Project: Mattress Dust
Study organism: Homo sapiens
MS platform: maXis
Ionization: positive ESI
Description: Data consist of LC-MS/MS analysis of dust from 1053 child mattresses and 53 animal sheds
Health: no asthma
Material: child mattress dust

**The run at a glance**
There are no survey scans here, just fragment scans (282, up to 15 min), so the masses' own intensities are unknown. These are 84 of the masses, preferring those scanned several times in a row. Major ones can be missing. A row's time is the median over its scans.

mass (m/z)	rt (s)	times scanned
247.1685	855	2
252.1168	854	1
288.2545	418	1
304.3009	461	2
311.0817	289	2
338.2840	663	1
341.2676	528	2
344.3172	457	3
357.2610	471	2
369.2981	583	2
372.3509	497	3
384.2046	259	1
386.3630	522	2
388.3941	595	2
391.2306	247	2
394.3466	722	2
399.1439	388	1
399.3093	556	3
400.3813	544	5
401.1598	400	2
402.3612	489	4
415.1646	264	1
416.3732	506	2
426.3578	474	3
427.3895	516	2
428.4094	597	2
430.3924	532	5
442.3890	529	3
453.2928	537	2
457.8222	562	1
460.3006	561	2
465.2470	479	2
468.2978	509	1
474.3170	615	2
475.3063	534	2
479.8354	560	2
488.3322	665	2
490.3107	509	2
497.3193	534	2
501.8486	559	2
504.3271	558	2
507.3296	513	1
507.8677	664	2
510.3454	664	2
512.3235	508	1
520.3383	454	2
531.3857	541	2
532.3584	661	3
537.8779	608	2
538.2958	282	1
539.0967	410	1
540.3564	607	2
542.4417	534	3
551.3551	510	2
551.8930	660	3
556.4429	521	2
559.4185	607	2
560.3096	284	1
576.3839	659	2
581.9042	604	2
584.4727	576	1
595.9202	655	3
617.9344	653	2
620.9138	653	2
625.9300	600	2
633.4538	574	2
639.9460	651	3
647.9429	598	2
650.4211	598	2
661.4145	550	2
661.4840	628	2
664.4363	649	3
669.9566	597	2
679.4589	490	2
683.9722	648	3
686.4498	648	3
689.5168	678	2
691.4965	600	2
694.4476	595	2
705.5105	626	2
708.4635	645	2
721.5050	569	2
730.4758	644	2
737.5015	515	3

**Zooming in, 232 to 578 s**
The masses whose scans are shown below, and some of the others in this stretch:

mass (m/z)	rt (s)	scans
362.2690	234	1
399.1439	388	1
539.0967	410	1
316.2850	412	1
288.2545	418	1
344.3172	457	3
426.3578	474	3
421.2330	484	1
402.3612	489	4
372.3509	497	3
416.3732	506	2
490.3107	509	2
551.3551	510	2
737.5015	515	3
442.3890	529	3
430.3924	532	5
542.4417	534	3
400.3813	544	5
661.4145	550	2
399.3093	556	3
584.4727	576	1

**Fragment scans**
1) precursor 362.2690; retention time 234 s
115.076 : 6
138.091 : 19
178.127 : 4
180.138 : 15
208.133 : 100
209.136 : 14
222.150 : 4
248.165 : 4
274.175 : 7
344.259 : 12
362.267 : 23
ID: The ion is C22H36NO3+. Estimated probability 0.99.
Annotated peaks: 115.076 C6H11O2+; 138.091 C8H12NO+; 180.138 C11H18NO+; 208.133 C12H18NO2+; 222.150 C13H20NO2+; 248.165 C15H22NO2+; 344.259 C22H34NO2+ (loss of H2O); 362.267 C22H36NO3+ precursor

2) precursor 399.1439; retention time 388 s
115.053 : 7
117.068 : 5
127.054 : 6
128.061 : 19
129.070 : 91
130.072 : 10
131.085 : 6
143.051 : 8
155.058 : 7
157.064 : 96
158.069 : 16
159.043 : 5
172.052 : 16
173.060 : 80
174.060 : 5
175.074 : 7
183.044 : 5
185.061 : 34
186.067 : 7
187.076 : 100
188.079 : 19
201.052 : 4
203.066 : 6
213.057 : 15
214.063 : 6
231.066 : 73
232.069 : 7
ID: [M+H]+, C22H22O7, COc1cc(C2c3cc4c(cc3CC3COC(=O)C32)OCO4)cc(OC)c1OC, Deoxypodophyllotoxin [level 2]. Belongs to Lignans, neolignans and related compounds > Lignan lactones.
Annotated peaks: 115.053 C9H7+; 117.068 C9H9+; 127.054 C10H7+; 129.070 C10H9+; 131.085 C10H11+; 157.064 C11H9O+; 159.043 C10H7O2+; 173.060 C11H9O2+; 175.074 C11H11O2+; 183.044 C12H7O2+; 185.061 C12H9O2+; 187.076 C12H11O2+; 231.066 C13H11O4+

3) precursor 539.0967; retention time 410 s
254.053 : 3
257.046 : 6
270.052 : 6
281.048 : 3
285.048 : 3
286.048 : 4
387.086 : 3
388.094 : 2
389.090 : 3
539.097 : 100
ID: The ion is C30H19O10+. Estimated probability 1.00. Likely class: Flavonoids.
Annotated peaks: 257.046 C14H9O5+; 387.086 C23H15O6+; 539.097 C30H19O10+ precursor

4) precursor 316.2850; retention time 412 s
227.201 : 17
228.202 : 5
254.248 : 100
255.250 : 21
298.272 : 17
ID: Ion C18H38NO3+, likely [M+H]+ of C18H37NO3; structure open. Estimated probability 1.00. Likely class: Fatty Acyls.
Annotated peaks: 227.201 C14H27O2+ (loss of C4H11NO); 254.248 C16H32NO+ (loss of C2H6O2); 298.272 C18H36NO2+ (loss of H2O)
Structure candidates for C18H37NO3 [M+H]+, most likely first: N-ethyl-N-[2-(2-hydroxyethoxy)ethyl]dodecanamide, CCCCCCCCCCCC(=O)N(CC)CCOCCO 16%; N-[2-(2-hydroxyethoxy)ethyl]tetradecanamide, CCCCCCCCCCCCCC(=O)NCCOCCO 5%; not listed 79%

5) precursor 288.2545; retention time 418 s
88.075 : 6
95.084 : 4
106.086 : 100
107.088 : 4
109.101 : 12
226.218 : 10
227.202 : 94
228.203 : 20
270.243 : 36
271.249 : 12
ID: C16H33NO3, [M+H]+: Lauryl diethanolamide or an isomer (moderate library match). CCCCCCCCCCCC(=O)N(CCO)CCO The spectrum does not place double bonds or branches.
Annotated peaks: 88.075 C4H10NO+; 95.084 C7H11+; 106.086 C4H12NO2+; 109.101 C8H13+; 226.218 C14H28NO+ (loss of C2H6O2); 227.202 C14H27O2+ (loss of C2H7NO); 270.243 C16H32NO2+ (loss of H2O)

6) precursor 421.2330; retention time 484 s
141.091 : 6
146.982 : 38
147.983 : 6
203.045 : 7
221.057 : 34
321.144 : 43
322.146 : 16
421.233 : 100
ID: Ion C18H39NaO7P+, likely [M+Na]+ of C18H39O7P; structure open. Estimated probability 0.99. Likely class: Organic phosphoric acids and derivatives.
Annotated peaks: 141.091 C8H13O2+; 321.144 C12H27NaO6P+; 421.233 C18H39NaO7P+ precursor
Structure candidates for C18H39O7P [M+Na]+, most likely first: Tri(butoxyethyl)phosphate, CCCCOCCOP(=O)(OCCOCCCC)OCCOCCCC 17%; not listed 83%

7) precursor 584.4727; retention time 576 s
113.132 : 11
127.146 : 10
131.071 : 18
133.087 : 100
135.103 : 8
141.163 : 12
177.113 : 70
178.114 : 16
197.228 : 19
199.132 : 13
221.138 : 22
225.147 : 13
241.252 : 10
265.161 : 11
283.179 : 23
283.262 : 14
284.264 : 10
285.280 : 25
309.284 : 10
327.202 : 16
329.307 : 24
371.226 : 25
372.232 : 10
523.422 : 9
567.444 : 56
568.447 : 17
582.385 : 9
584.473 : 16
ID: The ion is C30H66NO9+. Estimated probability 0.99. Likely class: Organooxygen compounds.
Annotated peaks: 113.132 C8H17+; 131.071 C6H11O3+; 133.087 C6H13O3+; 135.103 C6H15O3+; 141.163 C10H21+; 177.113 C8H17O4+; 197.228 C14H29+; 199.132 C11H19O3+; 221.138 C10H21O5+; 225.147 C13H21O3+; 241.252 C16H33O+; 283.262 C18H35O2+; 285.280 C18H37O2+; 327.202 C14H31O8+; 371.226 C16H35O9+; 523.422 C28H59O8+ (loss of C2H7NO); 567.444 C30H63O9+ (loss of NH3); 584.473 C30H66NO9+ precursor

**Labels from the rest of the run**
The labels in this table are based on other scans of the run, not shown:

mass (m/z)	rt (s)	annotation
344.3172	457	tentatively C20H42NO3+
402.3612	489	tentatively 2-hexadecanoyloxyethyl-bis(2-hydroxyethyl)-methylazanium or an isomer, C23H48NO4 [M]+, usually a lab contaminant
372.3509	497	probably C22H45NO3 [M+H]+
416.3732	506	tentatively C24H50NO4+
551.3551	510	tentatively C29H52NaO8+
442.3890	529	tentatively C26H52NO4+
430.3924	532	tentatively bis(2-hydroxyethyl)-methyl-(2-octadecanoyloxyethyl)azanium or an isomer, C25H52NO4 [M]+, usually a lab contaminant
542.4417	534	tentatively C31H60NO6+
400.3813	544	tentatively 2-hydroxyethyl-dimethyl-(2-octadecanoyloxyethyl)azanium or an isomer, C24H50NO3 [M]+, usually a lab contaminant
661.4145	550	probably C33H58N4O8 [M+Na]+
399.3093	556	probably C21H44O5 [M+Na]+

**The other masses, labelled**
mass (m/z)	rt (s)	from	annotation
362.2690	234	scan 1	C22H36NO3+
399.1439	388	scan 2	putatively Deoxypodophyllotoxin, C22H22O7 [M+H]+
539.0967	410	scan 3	C30H19O10+
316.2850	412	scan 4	probably C18H37NO3 [M+H]+
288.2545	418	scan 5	tentatively Lauryl diethanolamide or an isomer, C16H33NO3 [M+H]+, usually a lab contaminant
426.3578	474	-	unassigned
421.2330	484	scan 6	probably C18H39O7P [M+Na]+
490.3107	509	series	likely a PEG-type polymer or detergent, one of a series with steps of C2H4O
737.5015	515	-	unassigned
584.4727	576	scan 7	C30H66NO9+